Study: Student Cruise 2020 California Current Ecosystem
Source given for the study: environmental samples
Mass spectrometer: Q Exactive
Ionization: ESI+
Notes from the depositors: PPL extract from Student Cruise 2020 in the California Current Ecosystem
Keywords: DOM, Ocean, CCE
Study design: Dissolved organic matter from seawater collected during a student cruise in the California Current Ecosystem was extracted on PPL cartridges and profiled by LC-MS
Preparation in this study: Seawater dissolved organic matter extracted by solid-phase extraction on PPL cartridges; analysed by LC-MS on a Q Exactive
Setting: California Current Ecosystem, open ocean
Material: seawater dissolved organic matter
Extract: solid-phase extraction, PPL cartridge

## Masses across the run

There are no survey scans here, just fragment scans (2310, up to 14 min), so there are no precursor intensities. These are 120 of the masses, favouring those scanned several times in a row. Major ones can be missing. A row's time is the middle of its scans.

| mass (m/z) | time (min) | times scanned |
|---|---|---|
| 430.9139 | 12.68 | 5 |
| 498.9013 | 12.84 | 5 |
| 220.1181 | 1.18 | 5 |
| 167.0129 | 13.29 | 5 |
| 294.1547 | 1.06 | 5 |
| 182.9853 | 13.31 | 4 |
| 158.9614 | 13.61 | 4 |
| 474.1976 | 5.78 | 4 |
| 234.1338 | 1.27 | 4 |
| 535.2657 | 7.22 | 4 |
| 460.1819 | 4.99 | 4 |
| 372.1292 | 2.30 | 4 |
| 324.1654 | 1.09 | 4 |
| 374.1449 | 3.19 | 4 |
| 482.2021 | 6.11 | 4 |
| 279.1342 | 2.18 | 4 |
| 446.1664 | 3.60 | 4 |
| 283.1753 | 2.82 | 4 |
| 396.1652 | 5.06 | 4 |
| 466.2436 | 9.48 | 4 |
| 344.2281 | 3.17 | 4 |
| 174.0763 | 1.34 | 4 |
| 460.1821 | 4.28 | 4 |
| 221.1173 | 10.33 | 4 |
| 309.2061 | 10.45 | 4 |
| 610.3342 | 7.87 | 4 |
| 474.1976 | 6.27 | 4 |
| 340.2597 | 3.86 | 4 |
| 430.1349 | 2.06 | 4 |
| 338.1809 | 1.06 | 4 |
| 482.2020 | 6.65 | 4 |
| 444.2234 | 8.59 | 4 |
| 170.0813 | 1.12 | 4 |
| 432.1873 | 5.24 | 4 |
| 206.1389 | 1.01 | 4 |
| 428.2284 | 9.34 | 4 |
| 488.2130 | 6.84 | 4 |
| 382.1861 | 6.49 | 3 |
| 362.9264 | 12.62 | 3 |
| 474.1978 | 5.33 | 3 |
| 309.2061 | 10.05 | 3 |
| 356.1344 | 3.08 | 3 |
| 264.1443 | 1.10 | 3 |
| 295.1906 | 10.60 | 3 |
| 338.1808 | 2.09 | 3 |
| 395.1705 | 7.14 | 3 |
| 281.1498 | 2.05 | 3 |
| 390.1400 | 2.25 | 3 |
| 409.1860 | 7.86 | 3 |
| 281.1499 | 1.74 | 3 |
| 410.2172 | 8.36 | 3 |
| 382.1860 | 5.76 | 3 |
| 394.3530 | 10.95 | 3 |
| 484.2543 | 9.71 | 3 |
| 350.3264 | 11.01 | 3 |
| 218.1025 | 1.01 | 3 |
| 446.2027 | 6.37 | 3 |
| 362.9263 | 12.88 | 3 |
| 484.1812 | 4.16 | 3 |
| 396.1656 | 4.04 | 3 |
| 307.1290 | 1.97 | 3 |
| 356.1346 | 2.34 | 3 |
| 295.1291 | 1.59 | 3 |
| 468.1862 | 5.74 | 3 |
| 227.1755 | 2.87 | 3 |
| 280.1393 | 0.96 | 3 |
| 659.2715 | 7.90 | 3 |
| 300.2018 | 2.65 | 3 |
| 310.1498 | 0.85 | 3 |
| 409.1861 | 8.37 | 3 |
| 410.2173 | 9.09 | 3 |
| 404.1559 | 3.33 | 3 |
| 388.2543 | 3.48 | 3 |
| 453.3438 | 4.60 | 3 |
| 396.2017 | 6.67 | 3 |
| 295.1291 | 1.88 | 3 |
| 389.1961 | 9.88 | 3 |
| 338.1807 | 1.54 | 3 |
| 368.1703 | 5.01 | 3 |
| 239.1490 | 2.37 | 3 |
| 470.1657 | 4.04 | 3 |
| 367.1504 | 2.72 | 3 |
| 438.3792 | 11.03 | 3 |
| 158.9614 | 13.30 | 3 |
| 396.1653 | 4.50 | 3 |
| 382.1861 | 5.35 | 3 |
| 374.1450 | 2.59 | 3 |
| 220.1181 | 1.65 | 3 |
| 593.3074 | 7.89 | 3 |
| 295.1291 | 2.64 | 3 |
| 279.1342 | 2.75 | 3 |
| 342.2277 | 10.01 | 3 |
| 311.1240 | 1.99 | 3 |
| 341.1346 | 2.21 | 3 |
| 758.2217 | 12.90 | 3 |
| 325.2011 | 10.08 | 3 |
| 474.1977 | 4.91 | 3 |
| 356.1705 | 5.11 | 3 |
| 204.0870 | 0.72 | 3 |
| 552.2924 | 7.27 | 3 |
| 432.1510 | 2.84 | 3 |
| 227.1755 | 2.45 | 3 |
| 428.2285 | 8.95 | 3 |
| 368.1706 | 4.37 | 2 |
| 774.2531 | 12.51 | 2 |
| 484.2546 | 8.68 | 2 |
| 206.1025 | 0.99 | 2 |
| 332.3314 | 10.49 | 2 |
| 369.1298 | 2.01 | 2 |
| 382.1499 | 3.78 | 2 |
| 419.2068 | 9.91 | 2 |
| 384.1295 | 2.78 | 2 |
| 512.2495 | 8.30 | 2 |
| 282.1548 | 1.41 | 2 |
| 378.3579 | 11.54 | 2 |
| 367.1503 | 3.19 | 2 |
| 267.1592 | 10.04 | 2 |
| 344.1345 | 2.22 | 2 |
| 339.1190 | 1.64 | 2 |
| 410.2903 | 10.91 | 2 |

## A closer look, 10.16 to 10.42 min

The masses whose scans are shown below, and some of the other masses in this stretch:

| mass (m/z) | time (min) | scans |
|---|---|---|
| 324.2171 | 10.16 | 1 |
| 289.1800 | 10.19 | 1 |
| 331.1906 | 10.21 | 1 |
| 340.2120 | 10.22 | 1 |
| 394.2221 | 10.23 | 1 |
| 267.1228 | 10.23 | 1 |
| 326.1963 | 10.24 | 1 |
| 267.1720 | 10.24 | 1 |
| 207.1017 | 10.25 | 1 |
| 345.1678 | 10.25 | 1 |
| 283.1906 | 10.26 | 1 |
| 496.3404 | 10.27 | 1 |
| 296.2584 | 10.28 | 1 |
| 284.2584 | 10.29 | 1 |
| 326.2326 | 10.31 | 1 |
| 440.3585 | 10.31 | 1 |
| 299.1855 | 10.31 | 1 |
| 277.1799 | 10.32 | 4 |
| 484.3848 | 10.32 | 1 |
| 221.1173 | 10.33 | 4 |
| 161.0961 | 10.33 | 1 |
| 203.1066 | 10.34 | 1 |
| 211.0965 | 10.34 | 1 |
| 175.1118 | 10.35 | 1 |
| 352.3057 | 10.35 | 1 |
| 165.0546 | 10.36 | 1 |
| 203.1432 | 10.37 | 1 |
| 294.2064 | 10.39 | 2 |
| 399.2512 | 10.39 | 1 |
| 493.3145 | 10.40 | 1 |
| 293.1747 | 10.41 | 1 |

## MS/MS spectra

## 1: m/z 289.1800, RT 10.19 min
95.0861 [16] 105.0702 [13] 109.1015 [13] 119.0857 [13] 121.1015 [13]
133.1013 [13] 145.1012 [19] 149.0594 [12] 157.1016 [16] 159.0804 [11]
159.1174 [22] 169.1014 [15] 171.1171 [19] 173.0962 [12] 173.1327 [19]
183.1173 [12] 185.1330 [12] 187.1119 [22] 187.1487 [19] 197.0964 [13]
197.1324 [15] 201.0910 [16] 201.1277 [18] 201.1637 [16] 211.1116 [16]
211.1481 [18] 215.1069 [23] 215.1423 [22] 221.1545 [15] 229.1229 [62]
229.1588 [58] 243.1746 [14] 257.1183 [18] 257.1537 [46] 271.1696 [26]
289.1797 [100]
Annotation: The ion is C18H25O3+.
Peak assignments: m/z 95.0861 C7H11+ | m/z 105.0702 C8H9+ | m/z 109.1015 C8H13+ | m/z 119.0857 C9H11+ | m/z 121.1015 C9H13+ | m/z 133.1013 C10H13+ | m/z 145.1012 C11H13+ | m/z 149.0594 C9H9O2+ | m/z 157.1016 C12H13+ | m/z 159.0804 C11H11O+ | m/z 159.1174 C12H15+ | m/z 169.1014 C13H13+ | m/z 171.1171 C13H15+ | m/z 173.0962 C12H13O+ | m/z 173.1327 C13H17+ | m/z 183.1173 C14H15+ | m/z 185.1330 C14H17+ | m/z 187.1119 C13H15O+ | m/z 187.1487 C14H19+ | m/z 197.1324 C15H17+ (C3H8O3 lost) | m/z 201.0910 C13H13O2+ (C5H12O lost) | m/z 201.1277 C14H17O+ (C4H8O2 lost) | m/z 201.1637 C15H21+ (C3H4O3 lost) | m/z 211.1116 C15H15O+ | m/z 211.1481 C16H19+ (C2H6O3 lost) | m/z 215.1069 C14H15O2+ (C4H10O lost) | m/z 221.1545 C14H21O2+ (C4H4O lost) | m/z 229.1229 C15H17O2+ (C3H8O lost) | m/z 229.1588 C16H21O+ (C2H4O2 lost) | m/z 243.1746 C17H23O+ (CH2O2 lost) | m/z 257.1537 C17H21O2+ (CH4O lost) | m/z 271.1696 C18H23O2+ (H2O lost) | m/z 289.1797 precursor

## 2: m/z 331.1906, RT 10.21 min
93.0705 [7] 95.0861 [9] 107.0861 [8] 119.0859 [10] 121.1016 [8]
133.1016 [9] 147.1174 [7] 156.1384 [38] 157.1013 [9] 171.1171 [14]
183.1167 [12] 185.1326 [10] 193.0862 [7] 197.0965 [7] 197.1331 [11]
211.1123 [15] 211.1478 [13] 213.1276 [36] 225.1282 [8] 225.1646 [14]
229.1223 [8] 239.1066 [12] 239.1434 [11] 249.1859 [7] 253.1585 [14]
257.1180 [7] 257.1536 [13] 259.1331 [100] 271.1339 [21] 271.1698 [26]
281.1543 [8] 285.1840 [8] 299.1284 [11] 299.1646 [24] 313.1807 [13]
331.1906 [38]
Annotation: The ion is C20H27O4+.
Peak assignments: m/z 93.0705 C7H9+ | m/z 95.0861 C7H11+ | m/z 107.0861 C8H11+ | m/z 119.0859 C9H11+ | m/z 121.1016 C9H13+ | m/z 133.1016 C10H13+ | m/z 147.1174 C11H15+ | m/z 157.1013 C12H13+ | m/z 171.1171 C13H15+ | m/z 183.1167 C14H15+ | m/z 185.1326 C14H17+ | m/z 193.0862 C11H13O3+ | m/z 197.0965 C14H13O+ | m/z 197.1331 C15H17+ | m/z 211.1123 C15H15O+ | m/z 213.1276 C15H17O+ | m/z 225.1282 C16H17O+ | m/z 225.1646 C17H21+ | m/z 229.1223 C15H17O2+ | m/z 239.1434 C17H19O+ (C3H8O3 lost) | m/z 249.1859 C16H25O2+ (C4H2O2 lost) | m/z 253.1585 C18H21O+ (C2H6O3 lost) | m/z 257.1180 C16H17O3+ (C4H10O lost) | m/z 257.1536 C17H21O2+ (C3H6O2 lost) | m/z 259.1331 C16H19O3+ (C4H8O lost) | m/z 271.1339 C17H19O3+ (C3H8O lost) | m/z 271.1698 C18H23O2+ (C2H4O2 lost) | m/z 281.1543 C19H21O2+ | m/z 299.1646 C19H23O3+ (CH4O lost) | m/z 313.1807 C20H25O3+ (H2O lost) | m/z 331.1906 precursor

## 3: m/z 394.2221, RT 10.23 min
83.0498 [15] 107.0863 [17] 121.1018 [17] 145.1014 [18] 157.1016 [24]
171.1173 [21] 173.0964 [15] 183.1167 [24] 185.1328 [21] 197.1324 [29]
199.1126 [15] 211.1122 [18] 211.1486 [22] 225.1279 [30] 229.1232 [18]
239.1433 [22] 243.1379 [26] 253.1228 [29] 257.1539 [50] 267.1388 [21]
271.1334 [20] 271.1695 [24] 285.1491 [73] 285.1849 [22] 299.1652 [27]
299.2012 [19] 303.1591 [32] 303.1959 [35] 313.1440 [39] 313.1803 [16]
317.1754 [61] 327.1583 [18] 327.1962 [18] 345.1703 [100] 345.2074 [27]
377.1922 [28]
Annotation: Likely formula C21H28O6 ([M+NH4]+, ion C21H32NO6+).
Peak assignments: m/z 83.0498 C5H7O+ | m/z 107.0863 C8H11+ | m/z 121.1018 C9H13+ | m/z 145.1014 C11H13+ | m/z 157.1016 C12H13+ | m/z 171.1173 C13H15+ | m/z 173.0964 C12H13O+ | m/z 183.1167 C14H15+ | m/z 185.1328 C14H17+ | m/z 197.1324 C15H17+ | m/z 199.1126 C14H15O+ | m/z 211.1122 C15H15O+ | m/z 211.1486 C16H19+ | m/z 229.1232 C15H17O2+ | m/z 243.1379 C16H19O2+ | m/z 257.1539 C17H21O2+ | m/z 267.1388 C18H19O2+ | m/z 271.1695 C18H23O2+ | m/z 285.1491 C18H21O3+ | m/z 285.1849 C19H25O2+ | m/z 299.1652 C19H23O3+ | m/z 299.2012 C20H27O2+ (CH5NO4 lost) | m/z 303.1591 C18H23O4+ (C3H9NO2 lost) | m/z 303.1959 C19H27O3+ (C2H5NO3 lost) | m/z 313.1440 C19H21O4+ | m/z 313.1803 C20H25O3+ | m/z 317.1754 C19H25O4+ (C2H7NO2 lost) | m/z 345.1703 C20H25O5+

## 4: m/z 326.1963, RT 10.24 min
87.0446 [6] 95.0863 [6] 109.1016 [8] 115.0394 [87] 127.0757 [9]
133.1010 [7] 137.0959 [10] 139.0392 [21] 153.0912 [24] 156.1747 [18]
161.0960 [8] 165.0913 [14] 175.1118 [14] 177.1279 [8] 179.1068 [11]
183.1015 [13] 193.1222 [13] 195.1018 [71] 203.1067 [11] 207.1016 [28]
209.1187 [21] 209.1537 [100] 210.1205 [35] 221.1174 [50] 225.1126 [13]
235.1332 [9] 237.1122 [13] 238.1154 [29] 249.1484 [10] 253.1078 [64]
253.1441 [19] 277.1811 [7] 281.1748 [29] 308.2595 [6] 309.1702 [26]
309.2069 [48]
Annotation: Ion formula probably C17H28NO5+.
Peak assignments: m/z 87.0446 C4H7O2+ | m/z 95.0863 C7H11+ | m/z 109.1016 C8H13+ | m/z 115.0394 C5H7O3+ | m/z 127.0757 C7H11O2+ | m/z 133.1010 C10H13+ | m/z 137.0959 C9H13O+ | m/z 139.0392 C7H7O3+ | m/z 153.0912 C9H13O2+ | m/z 156.1747 C10H22N+ | m/z 161.0960 C11H13O+ | m/z 165.0913 C10H13O2+ | m/z 175.1118 C12H15O+ | m/z 177.1279 C12H17O+ | m/z 179.1068 C11H15O2+ | m/z 183.1015 C10H15O3+ | m/z 193.1222 C12H17O2+ | m/z 195.1018 C11H15O3+ | m/z 207.1016 C12H15O3+ | m/z 209.1187 C12H17O3+ | m/z 209.1537 C13H21O2+ | m/z 221.1174 C13H17O3+ | m/z 225.1126 C12H17O4+ | m/z 235.1332 C14H19O3+ (C3H9NO2 lost) | m/z 237.1122 C13H17O4+ (C4H11NO lost) | m/z 249.1484 C15H21O3+ (C2H7NO2 lost) | m/z 253.1078 C13H17O5+ (C4H11N lost) | m/z 253.1441 C14H21O4+ (C3H7NO lost) | m/z 281.1748 C16H25O4+ (CH3NO lost) | m/z 309.1702 C17H25O5+ (NH3 lost)

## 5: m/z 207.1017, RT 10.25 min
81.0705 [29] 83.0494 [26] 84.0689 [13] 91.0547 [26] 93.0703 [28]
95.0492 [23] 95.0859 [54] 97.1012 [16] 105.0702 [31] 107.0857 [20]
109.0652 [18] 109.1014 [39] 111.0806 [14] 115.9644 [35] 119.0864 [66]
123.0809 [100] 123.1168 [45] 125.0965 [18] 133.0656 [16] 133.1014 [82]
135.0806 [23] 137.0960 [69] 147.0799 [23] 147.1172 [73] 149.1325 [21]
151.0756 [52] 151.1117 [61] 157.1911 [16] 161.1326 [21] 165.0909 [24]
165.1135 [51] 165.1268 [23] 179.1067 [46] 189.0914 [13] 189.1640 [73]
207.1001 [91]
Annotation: The ion is C12H15O3+.
Peak assignments: m/z 81.0705 C6H9+ | m/z 83.0494 C5H7O+ | m/z 91.0547 C7H7+ | m/z 93.0703 C7H9+ | m/z 95.0492 C6H7O+ | m/z 95.0859 C7H11+ | m/z 105.0702 C8H9+ | m/z 107.0857 C8H11+ | m/z 109.0652 C7H9O+ (C5H6O2 lost) | m/z 109.1014 C8H13+ (C4H2O3 lost) | m/z 111.0806 C7H11O+ (C5H4O2 lost) | m/z 119.0864 C9H11+ (C3H4O3 lost) | m/z 123.0809 C8H11O+ (C4H4O2 lost) | m/z 123.1168 C9H15+ (C3O3 lost) | m/z 125.0965 C8H13O+ (C4H2O2 lost) | m/z 133.0656 C9H9O+ (C3H6O2 lost) | m/z 133.1014 C10H13+ (C2H2O3 lost) | m/z 135.0806 C9H11O+ (C3H4O2 lost) | m/z 137.0960 C9H13O+ (C3H2O2 lost) | m/z 151.0756 C9H11O2+ (C3H4O lost) | m/z 151.1117 C10H15O+ (C2O2 lost) | m/z 165.0909 C10H13O2+ (C2H2O lost) | m/z 179.1067 C11H15O2+ (CO lost) | m/z 189.0914 C12H13O2+ (H2O lost) | m/z 207.1001 precursor

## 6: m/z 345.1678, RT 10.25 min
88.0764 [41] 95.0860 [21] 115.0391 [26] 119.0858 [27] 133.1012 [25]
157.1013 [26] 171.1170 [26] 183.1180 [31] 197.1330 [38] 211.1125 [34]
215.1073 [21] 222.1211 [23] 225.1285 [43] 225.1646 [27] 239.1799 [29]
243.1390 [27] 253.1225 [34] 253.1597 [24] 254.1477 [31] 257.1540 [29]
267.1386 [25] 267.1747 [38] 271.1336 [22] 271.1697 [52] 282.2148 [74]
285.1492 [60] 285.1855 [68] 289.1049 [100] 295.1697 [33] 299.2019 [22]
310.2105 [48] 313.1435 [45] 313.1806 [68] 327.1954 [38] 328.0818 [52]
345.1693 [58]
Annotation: Likely formula C18H26O5 ([M+Na]+, ion C18H26NaO5+). This ion alone may not settle the call.
Peak assignments: m/z 95.0860 C7H11+ | m/z 115.0391 C5H7O3+ | m/z 119.0858 C9H11+ | m/z 133.1012 C10H13+ | m/z 157.1013 C12H13+ | m/z 171.1170 C13H15+ | m/z 183.1180 C14H15+ | m/z 197.1330 C15H17+ | m/z 211.1125 C15H15O+ | m/z 215.1073 C14H15O2+ | m/z 225.1285 C16H17O+ | m/z 225.1646 C17H21+ | m/z 243.1390 C16H19O2+ | m/z 253.1225 C17H17O2+ | m/z 253.1597 C18H21O+ | m/z 257.1540 C17H21O2+ | m/z 267.1386 C18H19O2+ | m/z 271.1336 C17H19O3+ | m/z 271.1697 C18H23O2+ | m/z 285.1492 C18H21O3+ | m/z 289.1049 C14H18NaO5+ (C4H8 lost) | m/z 313.1435 C17H22NaO4+ (CH4O lost) | m/z 345.1693 precursor

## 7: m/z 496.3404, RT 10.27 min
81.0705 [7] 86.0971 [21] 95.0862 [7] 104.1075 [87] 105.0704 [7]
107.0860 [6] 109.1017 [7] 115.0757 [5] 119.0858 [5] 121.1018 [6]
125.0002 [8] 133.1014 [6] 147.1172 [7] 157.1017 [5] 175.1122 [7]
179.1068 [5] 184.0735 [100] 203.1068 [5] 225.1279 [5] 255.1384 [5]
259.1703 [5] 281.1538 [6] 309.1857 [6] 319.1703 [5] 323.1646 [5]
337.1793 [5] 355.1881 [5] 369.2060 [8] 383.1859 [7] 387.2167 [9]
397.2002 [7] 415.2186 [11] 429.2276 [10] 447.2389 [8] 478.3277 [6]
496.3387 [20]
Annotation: Fragments are those of a lysophosphatidylcholine. Mass fits LPC 16:0, C24H50NO7P, as [M+H]+.
Peak assignments: m/z 81.0705 C6H9+ | m/z 86.0971 C5H12N+ | m/z 95.0862 C7H11+ | m/z 104.1075 C5H14NO+ | m/z 105.0704 C8H9+ | m/z 107.0860 C8H11+ | m/z 109.1017 C8H13+ | m/z 115.0757 C6H11O2+ | m/z 119.0858 C9H11+ | m/z 121.1018 C9H13+ | m/z 125.0002 C2H6O4P+ | m/z 133.1014 C10H13+ | m/z 147.1172 C11H15+ | m/z 157.1017 C12H13+ | m/z 175.1122 C12H15O+ | m/z 179.1068 C11H15O2+ | m/z 184.0735 C5H15NO4P+ | m/z 203.1068 C13H15O2+ | m/z 225.1279 C16H17O+ | m/z 255.1384 C17H19O2+ | m/z 259.1703 C17H23O2+ | m/z 323.1646 C14H28O6P+ | m/z 337.1793 C15H30O6P+ | m/z 355.1881 C15H32O7P+ | m/z 369.2060 C16H34O7P+ | m/z 496.3387 precursor

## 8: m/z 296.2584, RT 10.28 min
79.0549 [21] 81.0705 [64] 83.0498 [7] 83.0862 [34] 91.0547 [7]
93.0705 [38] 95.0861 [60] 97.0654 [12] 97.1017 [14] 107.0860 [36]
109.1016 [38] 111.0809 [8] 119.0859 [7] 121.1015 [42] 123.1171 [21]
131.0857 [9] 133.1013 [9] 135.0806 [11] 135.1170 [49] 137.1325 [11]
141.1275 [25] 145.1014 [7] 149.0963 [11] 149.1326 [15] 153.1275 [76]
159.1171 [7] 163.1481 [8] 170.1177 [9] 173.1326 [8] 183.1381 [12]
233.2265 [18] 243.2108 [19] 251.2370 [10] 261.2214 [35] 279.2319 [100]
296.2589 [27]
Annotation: The ion is C18H34NO2+.
Peak assignments: m/z 79.0549 C6H7+ | m/z 81.0705 C6H9+ | m/z 83.0498 C5H7O+ | m/z 83.0862 C6H11+ | m/z 91.0547 C7H7+ | m/z 93.0705 C7H9+ | m/z 95.0861 C7H11+ | m/z 97.0654 C6H9O+ | m/z 97.1017 C7H13+ | m/z 107.0860 C8H11+ | m/z 109.1016 C8H13+ | m/z 111.0809 C7H11O+ | m/z 119.0859 C9H11+ | m/z 121.1015 C9H13+ | m/z 123.1171 C9H15+ | m/z 131.0857 C10H11+ | m/z 133.1013 C10H13+ | m/z 135.0806 C9H11O+ | m/z 135.1170 C10H15+ | m/z 137.1325 C10H17+ | m/z 141.1275 C9H17O+ | m/z 145.1014 C11H13+ | m/z 149.0963 C10H13O+ | m/z 149.1326 C11H17+ | m/z 153.1275 C10H17O+ | m/z 159.1171 C12H15+ | m/z 163.1481 C12H19+ | m/z 170.1177 C9H16NO2+ | m/z 183.1381 C11H19O2+ | m/z 233.2265 C17H29+ (CH5NO2 lost) | m/z 243.2108 C18H27+ (2 H2O + NH3 lost) | m/z 251.2370 C17H31O+ (CH3NO lost) | m/z 261.2214 C18H29O+ (H2O + NH3 lost) | m/z 279.2319 C18H31O2+ (NH3 lost) | m/z 296.2589 precursor

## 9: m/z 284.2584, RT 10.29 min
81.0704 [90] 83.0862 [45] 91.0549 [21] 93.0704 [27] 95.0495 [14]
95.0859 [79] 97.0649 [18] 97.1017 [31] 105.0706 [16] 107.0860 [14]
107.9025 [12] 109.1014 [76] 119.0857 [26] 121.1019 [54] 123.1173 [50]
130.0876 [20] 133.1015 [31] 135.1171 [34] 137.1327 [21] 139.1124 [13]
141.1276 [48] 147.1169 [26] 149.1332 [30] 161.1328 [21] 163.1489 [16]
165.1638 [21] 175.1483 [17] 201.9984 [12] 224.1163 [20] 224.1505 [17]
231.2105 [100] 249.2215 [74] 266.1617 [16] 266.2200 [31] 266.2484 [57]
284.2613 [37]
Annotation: The ion is C17H34NO2+.
Peak assignments: m/z 81.0704 C6H9+ | m/z 83.0862 C6H11+ | m/z 91.0549 C7H7+ | m/z 93.0704 C7H9+ | m/z 95.0495 C6H7O+ | m/z 95.0859 C7H11+ | m/z 97.0649 C6H9O+ | m/z 97.1017 C7H13+ | m/z 105.0706 C8H9+ | m/z 107.0860 C8H11+ | m/z 109.1014 C8H13+ | m/z 119.0857 C9H11+ | m/z 121.1019 C9H13+ | m/z 123.1173 C9H15+ | m/z 130.0876 C6H12NO2+ | m/z 133.1015 C10H13+ | m/z 135.1171 C10H15+ | m/z 137.1327 C10H17+ | m/z 139.1124 C9H15O+ | m/z 141.1276 C9H17O+ | m/z 147.1169 C11H15+ | m/z 149.1332 C11H17+ | m/z 165.1638 C12H21+ | m/z 231.2105 C17H27+ (2 H2O + NH3 lost) | m/z 249.2215 C17H29O+ (H2O + NH3 lost) | m/z 266.2484 C17H32NO+ (H2O lost) | m/z 284.2613 precursor

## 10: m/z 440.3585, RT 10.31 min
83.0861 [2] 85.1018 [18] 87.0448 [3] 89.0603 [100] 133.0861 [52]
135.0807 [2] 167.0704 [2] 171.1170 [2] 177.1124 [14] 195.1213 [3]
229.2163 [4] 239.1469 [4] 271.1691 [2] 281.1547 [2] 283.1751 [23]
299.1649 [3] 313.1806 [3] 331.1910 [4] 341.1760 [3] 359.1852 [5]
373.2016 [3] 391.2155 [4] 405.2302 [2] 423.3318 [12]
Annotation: Likely formula C22H46O7 ([M+NH4]+, ion C22H50NO7+). Class: Organooxygen compounds.
Structure candidates for C22H46O7 [M+NH4]+, most likely first: CCCCCCCCCCOCCOCCOCCOCCOCCOCCO: 0.44 | CC(C)CCCCCCCOCCOCCOCCOCCOCCOCCO: 0.05 | other: 0.51
Peak assignments: m/z 85.1018 C6H13+ | m/z 89.0603 C4H9O2+ | m/z 133.0861 C6H13O3+ | m/z 177.1124 C8H17O4+ | m/z 283.1751 C12H27O7+ | m/z 423.3318 C22H47O7+ (NH3 lost)

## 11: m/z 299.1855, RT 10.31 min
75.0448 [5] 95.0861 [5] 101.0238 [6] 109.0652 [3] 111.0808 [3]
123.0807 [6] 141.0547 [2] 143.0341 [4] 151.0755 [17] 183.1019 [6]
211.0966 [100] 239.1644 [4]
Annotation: Ion formula probably C16H27O5+.
Peak assignments: m/z 75.0448 C3H7O2+ | m/z 95.0861 C7H11+ | m/z 101.0238 C4H5O3+ | m/z 123.0807 C8H11O+ | m/z 151.0755 C9H11O2+ | m/z 183.1019 C10H15O3+ | m/z 211.0966 C11H15O4+ (C5H12O lost)

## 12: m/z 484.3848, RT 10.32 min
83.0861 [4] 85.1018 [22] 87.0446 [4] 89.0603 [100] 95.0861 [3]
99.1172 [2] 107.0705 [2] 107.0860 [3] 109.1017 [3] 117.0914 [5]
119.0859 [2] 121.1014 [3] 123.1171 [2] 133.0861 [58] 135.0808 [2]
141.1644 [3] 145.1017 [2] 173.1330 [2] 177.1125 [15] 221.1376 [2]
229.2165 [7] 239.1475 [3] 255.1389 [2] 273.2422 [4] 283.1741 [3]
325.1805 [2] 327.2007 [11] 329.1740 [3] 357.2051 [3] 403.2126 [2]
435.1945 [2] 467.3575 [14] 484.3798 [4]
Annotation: Likely formula C24H50O8 ([M+NH4]+, ion C24H54NO8+). Class: Organooxygen compounds.
Structure candidates for C24H50O8 [M+NH4]+, most likely first: CCCCCCCCCCOCCOCCOCCOCCOCCOCCOCCO: 0.50 | other: 0.50
Peak assignments: m/z 85.1018 C6H13+ | m/z 87.0446 C4H7O2+ | m/z 89.0603 C4H9O2+ | m/z 117.0914 C6H13O2+ | m/z 133.0861 C6H13O3+ | m/z 177.1125 C8H17O4+ | m/z 229.2165 C14H29O2+ | m/z 467.3575 C24H51O8+ (NH3 lost)

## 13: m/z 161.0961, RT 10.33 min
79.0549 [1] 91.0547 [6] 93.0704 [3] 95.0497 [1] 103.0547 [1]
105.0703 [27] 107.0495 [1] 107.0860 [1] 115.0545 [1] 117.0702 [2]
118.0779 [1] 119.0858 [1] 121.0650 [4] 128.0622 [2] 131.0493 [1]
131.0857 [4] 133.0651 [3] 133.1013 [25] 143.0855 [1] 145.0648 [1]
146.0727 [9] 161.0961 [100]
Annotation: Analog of 4-Phenyl-3-buten-2-one (CC(=O)C=Cc1ccccc1); mass difference +14.0157, +CH2. 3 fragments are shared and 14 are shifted. Ion C11H13O+, neutral C11H12O. Probably one more CH2 (methylated form or homolog); the site is not known. The formula is firmer than the structure.
Peak assignments: m/z 79.0549 C6H7+ (C5H6O lost) | m/z 91.0547 C7H7+ (C4H6O lost) | m/z 93.0704 C7H9+ (C4H4O lost) | m/z 95.0497 C6H7O+ (C5H6 lost) | m/z 103.0547 C8H7+ (C3H6O lost) | m/z 105.0703 C8H9+ (C3H4O lost) | m/z 107.0495 C7H7O+ (C4H6 lost) | m/z 107.0860 C8H11+ (C3H2O lost) | m/z 115.0545 C9H7+ (C2H6O lost) | m/z 117.0702 C9H9+ (C2H4O lost) | m/z 119.0858 C9H11+ (C2H2O lost) | m/z 121.0650 C8H9O+ (C3H4 lost) | m/z 131.0493 C9H7O+ (C2H6 lost) | m/z 131.0857 C10H11+ (CH2O lost) | m/z 133.1013 C10H13+ (CO lost) | m/z 143.0855 C11H11+ (H2O lost) | m/z 145.0648 C10H9O+ (CH4 lost) | m/z 146.0727 C10H10O+• | m/z 161.0961 precursor

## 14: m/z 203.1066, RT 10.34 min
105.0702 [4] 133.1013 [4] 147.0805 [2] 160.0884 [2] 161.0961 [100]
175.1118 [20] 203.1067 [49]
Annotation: The ion is C13H15O2+.
Peak assignments: m/z 105.0702 C8H9+ (C5H6O2 lost) | m/z 161.0961 C11H13O+ (C2H2O lost) | m/z 175.1118 C12H15O+ (CO lost) | m/z 203.1067 precursor

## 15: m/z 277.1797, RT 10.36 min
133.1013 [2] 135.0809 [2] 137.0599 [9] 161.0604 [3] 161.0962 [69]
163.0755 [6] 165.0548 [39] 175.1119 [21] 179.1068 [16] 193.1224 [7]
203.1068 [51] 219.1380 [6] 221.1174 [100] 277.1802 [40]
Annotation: The ion is C17H25O3+.
Structure candidates for C17H24O3 [M+H]+, most likely first: CC(C)(C)C1=CC(=CC(=O)CO)C=C(C(C)(C)C)C1=O: 0.10 | other: 0.90
Peak assignments: m/z 137.0599 C8H9O2+ | m/z 161.0962 C11H13O+ | m/z 163.0755 C10H11O2+ | m/z 165.0548 C9H9O3+ | m/z 175.1119 C12H15O+ | m/z 179.1068 C11H15O2+ (C6H10O lost) | m/z 193.1224 C12H17O2+ (C5H8O lost) | m/z 203.1068 C13H15O2+ (C4H10O lost) | m/z 219.1380 C14H19O2+ (C3H6O lost) | m/z 221.1174 C13H17O3+ (C4H8 lost) | m/z 277.1802 precursor

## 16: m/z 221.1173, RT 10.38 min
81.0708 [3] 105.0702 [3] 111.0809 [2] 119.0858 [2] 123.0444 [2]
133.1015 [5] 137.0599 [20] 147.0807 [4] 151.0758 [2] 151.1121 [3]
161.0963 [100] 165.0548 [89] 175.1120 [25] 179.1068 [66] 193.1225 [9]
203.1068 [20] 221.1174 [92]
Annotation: The ion is C13H17O3+.
Peak assignments: m/z 133.1015 C10H13+ (C3H4O3 lost) | m/z 137.0599 C8H9O2+ (C5H8O lost) | m/z 161.0963 C11H13O+ (C2H4O2 lost) | m/z 165.0548 C9H9O3+ (C4H8 lost) | m/z 175.1120 C12H15O+ (CH2O2 lost) | m/z 179.1068 C11H15O2+ (C2H2O lost) | m/z 193.1225 C12H17O2+ (CO lost) | m/z 203.1068 C13H15O2+ (H2O lost) | m/z 221.1174 precursor

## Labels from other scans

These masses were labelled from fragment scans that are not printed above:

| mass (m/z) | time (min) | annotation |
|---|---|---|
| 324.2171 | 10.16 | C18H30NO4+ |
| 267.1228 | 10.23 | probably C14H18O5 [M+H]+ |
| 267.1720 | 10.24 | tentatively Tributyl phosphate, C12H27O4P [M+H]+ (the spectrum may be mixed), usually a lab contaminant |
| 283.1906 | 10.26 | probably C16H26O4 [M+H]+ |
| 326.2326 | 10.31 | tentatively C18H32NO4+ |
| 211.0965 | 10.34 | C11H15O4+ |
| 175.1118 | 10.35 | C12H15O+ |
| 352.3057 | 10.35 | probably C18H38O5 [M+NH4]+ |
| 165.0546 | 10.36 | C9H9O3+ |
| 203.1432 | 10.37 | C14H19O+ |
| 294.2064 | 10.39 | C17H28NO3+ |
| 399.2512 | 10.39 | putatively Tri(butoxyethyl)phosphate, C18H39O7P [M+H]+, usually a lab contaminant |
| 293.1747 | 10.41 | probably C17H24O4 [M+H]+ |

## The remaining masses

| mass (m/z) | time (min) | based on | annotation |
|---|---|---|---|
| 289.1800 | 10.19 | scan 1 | C18H25O3+ |
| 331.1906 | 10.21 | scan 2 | C20H27O4+ |
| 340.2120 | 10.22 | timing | probably [M+NH4]+ of the molecule that gives 345.1678 (C18H26O5) |
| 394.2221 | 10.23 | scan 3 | probably C21H28O6 [M+NH4]+ |
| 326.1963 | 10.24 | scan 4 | tentatively C17H28NO5+ |
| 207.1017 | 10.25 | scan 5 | C12H15O3+ |
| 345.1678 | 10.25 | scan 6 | probably C18H26O5 [M+Na]+ |
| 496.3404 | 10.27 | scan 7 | LPC 16:0, C24H50NO7P [M+H]+ |
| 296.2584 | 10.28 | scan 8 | C18H34NO2+ |
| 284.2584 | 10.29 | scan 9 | C17H34NO2+ |
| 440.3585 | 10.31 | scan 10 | probably C22H46O7 [M+NH4]+ |
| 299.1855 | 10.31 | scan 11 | tentatively C16H27O5+ |
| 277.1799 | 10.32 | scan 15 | C17H25O3+ |
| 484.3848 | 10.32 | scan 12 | probably C24H50O8 [M+NH4]+ |
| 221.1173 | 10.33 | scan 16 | C13H17O3+ |
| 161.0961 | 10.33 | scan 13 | C11H13O+ |
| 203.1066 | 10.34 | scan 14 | C13H15O2+ |
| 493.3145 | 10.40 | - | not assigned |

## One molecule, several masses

- At 10.25 min, 2 masses probably come from one molecule, C18H26O5: 345.1678 [M+Na]+ and 340.2120 [M+NH4]+.